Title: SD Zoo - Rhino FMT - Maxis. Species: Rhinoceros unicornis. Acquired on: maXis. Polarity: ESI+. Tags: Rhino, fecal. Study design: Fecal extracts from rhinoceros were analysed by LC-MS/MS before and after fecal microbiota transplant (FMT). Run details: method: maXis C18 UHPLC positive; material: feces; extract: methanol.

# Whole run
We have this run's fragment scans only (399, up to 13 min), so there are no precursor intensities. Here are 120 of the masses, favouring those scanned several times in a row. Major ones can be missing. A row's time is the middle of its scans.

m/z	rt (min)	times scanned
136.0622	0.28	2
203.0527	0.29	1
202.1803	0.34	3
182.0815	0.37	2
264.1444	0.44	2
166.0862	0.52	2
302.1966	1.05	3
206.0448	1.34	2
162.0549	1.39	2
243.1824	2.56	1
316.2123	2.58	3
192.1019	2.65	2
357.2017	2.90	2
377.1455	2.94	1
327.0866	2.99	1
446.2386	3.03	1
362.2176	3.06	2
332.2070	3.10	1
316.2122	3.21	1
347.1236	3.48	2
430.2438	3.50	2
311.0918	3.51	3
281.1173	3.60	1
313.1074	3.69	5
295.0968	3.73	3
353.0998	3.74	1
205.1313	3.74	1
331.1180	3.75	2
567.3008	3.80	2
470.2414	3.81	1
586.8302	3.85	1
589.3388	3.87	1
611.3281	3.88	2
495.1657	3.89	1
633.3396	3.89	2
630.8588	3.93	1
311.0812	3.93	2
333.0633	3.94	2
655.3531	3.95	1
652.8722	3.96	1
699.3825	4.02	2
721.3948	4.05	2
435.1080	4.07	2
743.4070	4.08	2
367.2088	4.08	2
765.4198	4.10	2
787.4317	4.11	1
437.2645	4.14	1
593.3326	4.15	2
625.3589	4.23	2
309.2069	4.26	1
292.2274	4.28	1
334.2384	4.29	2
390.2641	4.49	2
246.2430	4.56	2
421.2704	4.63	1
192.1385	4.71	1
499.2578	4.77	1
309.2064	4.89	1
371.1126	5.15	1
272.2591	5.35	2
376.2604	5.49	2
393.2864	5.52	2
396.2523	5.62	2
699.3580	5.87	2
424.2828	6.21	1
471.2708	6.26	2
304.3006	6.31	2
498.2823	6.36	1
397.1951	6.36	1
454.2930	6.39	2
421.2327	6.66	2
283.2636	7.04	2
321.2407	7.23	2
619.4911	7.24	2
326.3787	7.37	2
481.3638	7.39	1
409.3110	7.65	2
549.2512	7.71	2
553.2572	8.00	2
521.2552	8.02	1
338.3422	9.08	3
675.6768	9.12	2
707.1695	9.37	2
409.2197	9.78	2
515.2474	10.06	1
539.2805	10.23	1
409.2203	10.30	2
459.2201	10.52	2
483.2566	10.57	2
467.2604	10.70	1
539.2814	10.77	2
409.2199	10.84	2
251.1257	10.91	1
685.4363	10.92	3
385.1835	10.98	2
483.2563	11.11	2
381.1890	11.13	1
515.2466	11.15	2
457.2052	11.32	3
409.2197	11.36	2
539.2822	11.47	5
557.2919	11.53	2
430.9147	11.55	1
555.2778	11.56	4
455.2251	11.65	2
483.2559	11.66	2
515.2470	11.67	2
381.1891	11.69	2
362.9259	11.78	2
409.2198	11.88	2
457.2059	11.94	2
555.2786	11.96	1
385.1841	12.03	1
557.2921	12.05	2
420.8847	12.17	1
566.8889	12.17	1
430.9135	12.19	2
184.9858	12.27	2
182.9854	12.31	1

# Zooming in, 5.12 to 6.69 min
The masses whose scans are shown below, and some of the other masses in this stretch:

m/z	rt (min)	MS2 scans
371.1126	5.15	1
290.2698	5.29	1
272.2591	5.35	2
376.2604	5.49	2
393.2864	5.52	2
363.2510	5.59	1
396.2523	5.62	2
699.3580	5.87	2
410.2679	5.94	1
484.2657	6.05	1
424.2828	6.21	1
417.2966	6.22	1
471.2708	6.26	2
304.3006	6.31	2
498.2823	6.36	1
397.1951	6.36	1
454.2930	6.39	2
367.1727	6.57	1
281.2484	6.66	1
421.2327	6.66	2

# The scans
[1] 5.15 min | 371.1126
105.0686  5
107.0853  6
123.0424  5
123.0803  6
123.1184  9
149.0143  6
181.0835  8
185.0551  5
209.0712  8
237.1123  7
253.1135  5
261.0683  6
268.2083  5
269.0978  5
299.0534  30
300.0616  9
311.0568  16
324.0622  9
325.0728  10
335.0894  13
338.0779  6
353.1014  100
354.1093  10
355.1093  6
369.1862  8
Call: The ion is C20H19O7+.
Annotated peaks:
  m/z 354.1093 C20H18O6+•
  m/z 353.1014 C20H17O6+ (H2O lost)
  m/z 325.0728 C18H13O6+ (C2H6O lost)
  m/z 311.0568 C17H11O6+ (C3H8O lost)
  m/z 123.0803 C8H11O+
  m/z 107.0853 C8H11+

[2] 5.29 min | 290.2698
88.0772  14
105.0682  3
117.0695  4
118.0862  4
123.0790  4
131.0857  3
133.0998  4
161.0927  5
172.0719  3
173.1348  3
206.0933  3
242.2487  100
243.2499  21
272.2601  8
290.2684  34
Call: Tentative composition C16H36NO3+. A better scan would help confirm this.
Annotated peaks:
  m/z 290.2684 C16H36NO3+ precursor
  m/z 272.2601 C16H34NO2+ (H2O lost)
  m/z 242.2487 C15H32NO+ (CH4O2 lost)
  m/z 118.0862 C5H12NO2+

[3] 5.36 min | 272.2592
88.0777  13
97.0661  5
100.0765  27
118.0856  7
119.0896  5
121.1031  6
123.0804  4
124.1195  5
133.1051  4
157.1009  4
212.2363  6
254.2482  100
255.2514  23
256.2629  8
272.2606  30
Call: The ion is C16H34NO2+. A better scan would help confirm this.
Annotated peaks:
  m/z 272.2606 C16H34NO2+ precursor
  m/z 254.2482 C16H32NO+ (H2O lost)
  m/z 123.0804 C8H11O+
  m/z 118.0856 C5H12NO2+
  m/z 100.0765 C5H10NO+

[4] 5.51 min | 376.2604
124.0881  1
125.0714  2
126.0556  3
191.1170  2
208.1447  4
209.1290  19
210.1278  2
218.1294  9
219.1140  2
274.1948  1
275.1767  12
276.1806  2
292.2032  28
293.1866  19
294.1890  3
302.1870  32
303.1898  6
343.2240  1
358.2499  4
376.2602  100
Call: The ion is C21H34N3O3+. Class: Benzene and substituted derivatives.
Annotated peaks:
  m/z 376.2602 C21H34N3O3+ precursor
  m/z 358.2499 C21H32N3O2+ (H2O lost)
  m/z 302.1870 C17H24N3O2+ (C4H10O lost)
  m/z 293.1866 C16H25N2O3+ (C5H9N lost)
  m/z 292.2032 C16H26N3O2+ (C5H8O lost)
  m/z 275.1767 C16H23N2O2+
  m/z 219.1140 C12H15N2O2+
  m/z 218.1294 C12H16N3O+
  m/z 209.1290 C11H17N2O2+
  m/z 208.1447 C11H18N3O+
  m/z 126.0556 C6H8NO2+
  m/z 125.0714 C6H9N2O+

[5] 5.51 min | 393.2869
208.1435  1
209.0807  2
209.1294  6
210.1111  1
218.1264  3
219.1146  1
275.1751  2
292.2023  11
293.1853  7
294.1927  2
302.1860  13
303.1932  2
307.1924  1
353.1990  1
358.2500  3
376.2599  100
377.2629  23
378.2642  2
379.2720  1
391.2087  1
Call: Tentatively CC(C)(C)C(=O)Nc1cc(NC(=O)C(C)(C)C)cc(NC(=O)C(C)(C)C)c1 (C21H33N3O3, [M+NH4]+). Class: Benzene and substituted derivatives.
Annotated peaks:
  m/z 376.2599 C21H34N3O3+ (NH3 lost)
  m/z 293.1853 C16H25N2O3+
  m/z 292.2023 C16H26N3O2+
  m/z 209.1294 C11H17N2O2+
Ranked candidates for C21H33N3O3 [M+NH4]+:
  CC(C)(C)C(=O)Nc1cc(NC(=O)C(C)(C)C)cc(NC(=O)C(C)(C)C)c1 67%
  N-[3,5-bis(2-methylbutanoylamino)phenyl]-2-methylbutanamide, CCC(C)C(=O)Nc1cc(NC(=O)C(C)CC)cc(NC(=O)C(C)CC)c1 5%
  not listed 28%

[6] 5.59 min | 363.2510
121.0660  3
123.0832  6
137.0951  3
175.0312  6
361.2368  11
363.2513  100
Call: The ion is C20H36NaO4+. A better scan would help confirm this.

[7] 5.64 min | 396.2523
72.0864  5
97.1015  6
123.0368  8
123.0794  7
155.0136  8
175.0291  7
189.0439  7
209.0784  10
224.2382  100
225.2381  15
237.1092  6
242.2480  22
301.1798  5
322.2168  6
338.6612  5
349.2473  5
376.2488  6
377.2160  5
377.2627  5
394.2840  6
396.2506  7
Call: Tentative composition C18H39NO6P+. A better scan would help confirm this.
Annotated peaks:
  m/z 396.2506 C18H39NO6P+ precursor
  m/z 242.2480 C15H32NO+
  m/z 224.2382 C15H30N+
  m/z 97.1015 C7H13+

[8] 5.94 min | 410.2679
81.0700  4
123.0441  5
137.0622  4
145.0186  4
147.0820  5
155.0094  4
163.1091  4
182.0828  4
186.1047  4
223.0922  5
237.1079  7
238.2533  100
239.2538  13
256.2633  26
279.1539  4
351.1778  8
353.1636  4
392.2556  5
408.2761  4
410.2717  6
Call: Probably LPE O-14:1, C19H40NO6P, as [M+H]+. A better scan would help confirm this.
Annotated peaks:
  m/z 410.2717 C19H41NO6P+ precursor
  m/z 392.2556 C19H39NO5P+ (H2O lost)
  m/z 256.2633 C16H34NO+
  m/z 238.2533 C16H32N+

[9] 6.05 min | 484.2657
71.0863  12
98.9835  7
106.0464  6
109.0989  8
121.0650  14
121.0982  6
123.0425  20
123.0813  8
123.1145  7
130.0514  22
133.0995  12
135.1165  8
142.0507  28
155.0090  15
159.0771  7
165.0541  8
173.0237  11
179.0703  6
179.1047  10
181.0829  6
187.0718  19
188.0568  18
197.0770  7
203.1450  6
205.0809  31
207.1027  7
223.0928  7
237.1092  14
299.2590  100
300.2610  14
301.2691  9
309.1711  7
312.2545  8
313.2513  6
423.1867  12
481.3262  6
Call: A weak lead: LPS 15:0, C21H42NO9P, [M+H]+. A better scan would help confirm this.
Annotated peaks:
  m/z 312.2545 C18H34NO3+
  m/z 299.2590 C18H35O3+
  m/z 207.1027 C12H15O3+
  m/z 188.0568 C7H10NO5+
  m/z 179.0703 C10H11O3+
  m/z 165.0541 C9H9O3+
  m/z 142.0507 C6H8NO3+
  m/z 135.1165 C10H15+
  m/z 123.0813 C8H11O+
  m/z 121.0650 C8H9O+
  m/z 98.9835 H4O4P+
  m/z 71.0863 C5H11+

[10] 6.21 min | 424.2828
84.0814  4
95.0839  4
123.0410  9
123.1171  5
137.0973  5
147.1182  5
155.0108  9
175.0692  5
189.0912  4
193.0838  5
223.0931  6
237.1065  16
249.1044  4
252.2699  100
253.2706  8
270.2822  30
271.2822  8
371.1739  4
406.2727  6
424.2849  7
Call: A weak lead: LPE O-15:1, C20H42NO6P, [M+H]+. A better scan would help confirm this.
Annotated peaks:
  m/z 424.2849 C20H43NO6P+ precursor
  m/z 406.2727 C20H41NO5P+ (H2O lost)
  m/z 252.2699 C17H34N+
  m/z 189.0912 C12H13O2+
  m/z 155.0108 C3H8O5P+
  m/z 137.0973 C9H13O+
  m/z 123.1171 C9H15+

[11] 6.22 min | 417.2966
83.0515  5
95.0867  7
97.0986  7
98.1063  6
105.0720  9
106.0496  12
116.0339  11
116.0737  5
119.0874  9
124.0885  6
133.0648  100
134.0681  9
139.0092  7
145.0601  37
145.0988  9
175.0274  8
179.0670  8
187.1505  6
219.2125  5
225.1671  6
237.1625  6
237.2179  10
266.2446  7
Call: Low-mass fragments fit 116.0339 C4H6NO3+, 106.0496 C3H8NO3+.

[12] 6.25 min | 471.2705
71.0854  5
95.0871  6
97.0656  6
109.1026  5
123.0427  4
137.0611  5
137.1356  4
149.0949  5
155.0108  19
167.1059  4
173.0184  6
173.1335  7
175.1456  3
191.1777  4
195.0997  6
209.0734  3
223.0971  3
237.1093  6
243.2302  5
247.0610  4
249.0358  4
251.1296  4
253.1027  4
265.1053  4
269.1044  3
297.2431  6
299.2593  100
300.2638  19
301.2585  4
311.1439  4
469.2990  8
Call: A weak lead: LPG 15:0, C21H43O9P, [M+H]+. A better scan would help confirm this.
Annotated peaks:
  m/z 299.2593 C18H35O3+
  m/z 297.2431 C18H33O3+
  m/z 173.1335 C13H17+
  m/z 155.0108 C3H8O5P+
  m/z 97.0656 C6H9O+
  m/z 71.0854 C5H11+

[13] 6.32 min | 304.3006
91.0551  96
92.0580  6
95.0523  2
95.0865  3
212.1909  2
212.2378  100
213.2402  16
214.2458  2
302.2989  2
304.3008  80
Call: [M]+ of C21H38N: Benzododecinium, CCCCCCCCCCCC[N+](C)(C)Cc1ccccc1, or an isomer much like it. Class: Benzene and substituted derivatives.
Annotated peaks:
  m/z 212.2378 C14H30N+ (C7H8 lost)
  m/z 91.0551 C7H7+

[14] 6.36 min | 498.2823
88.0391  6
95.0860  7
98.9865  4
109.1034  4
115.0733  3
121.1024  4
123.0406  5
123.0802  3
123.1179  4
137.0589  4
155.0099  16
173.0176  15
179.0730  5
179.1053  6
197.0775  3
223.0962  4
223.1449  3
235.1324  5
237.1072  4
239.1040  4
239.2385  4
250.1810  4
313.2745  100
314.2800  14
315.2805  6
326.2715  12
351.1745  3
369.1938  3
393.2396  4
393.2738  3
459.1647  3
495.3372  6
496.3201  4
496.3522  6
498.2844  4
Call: The ion is C22H45NO9P+. Class: Glycerophospholipids.
Annotated peaks:
  m/z 498.2844 C22H45NO9P+ precursor
  m/z 313.2745 C19H37O3+
  m/z 235.1324 C14H19O3+
  m/z 223.0962 C12H15O4+
  m/z 155.0099 C3H8O5P+
  m/z 121.1024 C9H13+
  m/z 95.0860 C7H11+
  m/z 88.0391 C3H6NO2+

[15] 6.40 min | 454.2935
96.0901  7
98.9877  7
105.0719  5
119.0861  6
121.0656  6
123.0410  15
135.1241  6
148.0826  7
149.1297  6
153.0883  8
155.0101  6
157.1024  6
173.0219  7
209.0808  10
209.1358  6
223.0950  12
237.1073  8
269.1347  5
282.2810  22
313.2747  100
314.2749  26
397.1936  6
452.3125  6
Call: Fragments are those of a lysophosphatidylethanolamine. Mass fits LPE 16:0, C21H44NO7P, as [M+H]+.
Annotated peaks:
  m/z 313.2747 C19H37O3+
  m/z 282.2810 C18H36NO+
  m/z 209.0808 C11H13O4+
  m/z 173.0219 C3H10O6P+
  m/z 157.1024 C12H13+
  m/z 155.0101 C3H8O5P+
  m/z 121.0656 C8H9O+
  m/z 119.0861 C9H11+

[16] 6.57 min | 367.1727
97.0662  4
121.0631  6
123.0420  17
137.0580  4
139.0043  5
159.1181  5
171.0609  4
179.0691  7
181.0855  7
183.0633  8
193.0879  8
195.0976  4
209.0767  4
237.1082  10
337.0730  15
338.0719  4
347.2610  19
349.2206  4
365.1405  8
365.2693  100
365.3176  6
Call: Tentative composition C17H28NaO7+. The call may need more than this one scan. Some main peaks are unassigned, so the spectrum may be mixed.

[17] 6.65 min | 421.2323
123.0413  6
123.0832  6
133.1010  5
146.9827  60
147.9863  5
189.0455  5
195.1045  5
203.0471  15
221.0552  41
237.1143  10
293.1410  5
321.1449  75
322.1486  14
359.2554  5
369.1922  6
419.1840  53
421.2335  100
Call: C18H39NaO7P+; most likely C18H39O7P as [M+Na]+. No structure assigned. Class: Organic phosphoric acids and derivatives.
Annotated peaks:
  m/z 421.2335 C18H39NaO7P+ precursor
  m/z 321.1449 C12H27NaO6P+
  m/z 221.0552 C6H15NaO5P+
  m/z 146.9827 C2H5NaO4P+
  m/z 133.1010 C10H13+
Ranked candidates for C18H39O7P [M+Na]+:
  Tri(butoxyethyl)phosphate, CCCCOCCOP(=O)(OCCOCCCC)OCCOCCCC 16%
  not listed 84%

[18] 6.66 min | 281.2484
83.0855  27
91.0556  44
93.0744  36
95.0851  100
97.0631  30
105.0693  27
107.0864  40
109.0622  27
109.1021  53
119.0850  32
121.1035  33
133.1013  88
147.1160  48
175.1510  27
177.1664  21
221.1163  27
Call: C18H33O2+; most likely C18H32O2 as [M+H]+. No structure assigned.
Annotated peaks:
  m/z 133.1013 C10H13+
  m/z 119.0850 C9H11+
  m/z 109.1021 C8H13+
  m/z 107.0864 C8H11+
  m/z 105.0693 C8H9+
  m/z 95.0851 C7H11+
  m/z 83.0855 C6H11+

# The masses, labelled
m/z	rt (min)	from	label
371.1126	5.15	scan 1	C20H19O7+
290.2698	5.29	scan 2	tentatively C16H36NO3+
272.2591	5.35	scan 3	probably C16H34NO2+
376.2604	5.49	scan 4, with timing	probably [M+H]+ of the molecule that gives 393.2864 (C21H33N3O3), usually a lab contaminant
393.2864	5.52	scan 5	tentatively CC(C)(C)C(=O)Nc1cc(NC(=O)C(C)(C)C)cc(NC(=O)C(C)(C)C)c1, C21H33N3O3 [M+NH4]+, usually a lab contaminant
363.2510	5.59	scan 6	probably C20H36NaO4+
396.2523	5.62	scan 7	tentatively C18H39NO6P+
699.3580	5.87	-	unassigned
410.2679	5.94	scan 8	likely LPE O-14:1, C19H40NO6P [M+H]+
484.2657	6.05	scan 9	tentatively LPS 15:0, C21H42NO9P [M+H]+
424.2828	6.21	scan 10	tentatively LPE O-15:1, C20H42NO6P [M+H]+
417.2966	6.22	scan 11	unassigned
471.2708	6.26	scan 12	tentatively LPG 15:0, C21H43O9P [M+H]+
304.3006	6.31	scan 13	Benzododecinium or an isomer, C21H38N [M]+, usually a lab contaminant
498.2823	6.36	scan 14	C22H45NO9P+
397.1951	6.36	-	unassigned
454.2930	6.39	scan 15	LPE 16:0, C21H44NO7P [M+H]+
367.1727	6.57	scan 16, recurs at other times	tentatively C17H28NaO7+ (the spectrum may be mixed) (perhaps background, or a peak's tail)
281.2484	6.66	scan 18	probably C18H32O2 [M+H]+
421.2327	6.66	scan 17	probably C18H39O7P [M+Na]+

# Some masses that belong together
- At 5.52 min, 2 masses probably come from one molecule, tentatively CC(C)(C)C(=O)Nc1cc(NC(=O)C(C)(C)C)cc(NC(=O)C(C)(C)C)c1 (C21H33N3O3), usually a lab contaminant: 393.2864 [M+NH4]+ and 376.2604 [M+H]+.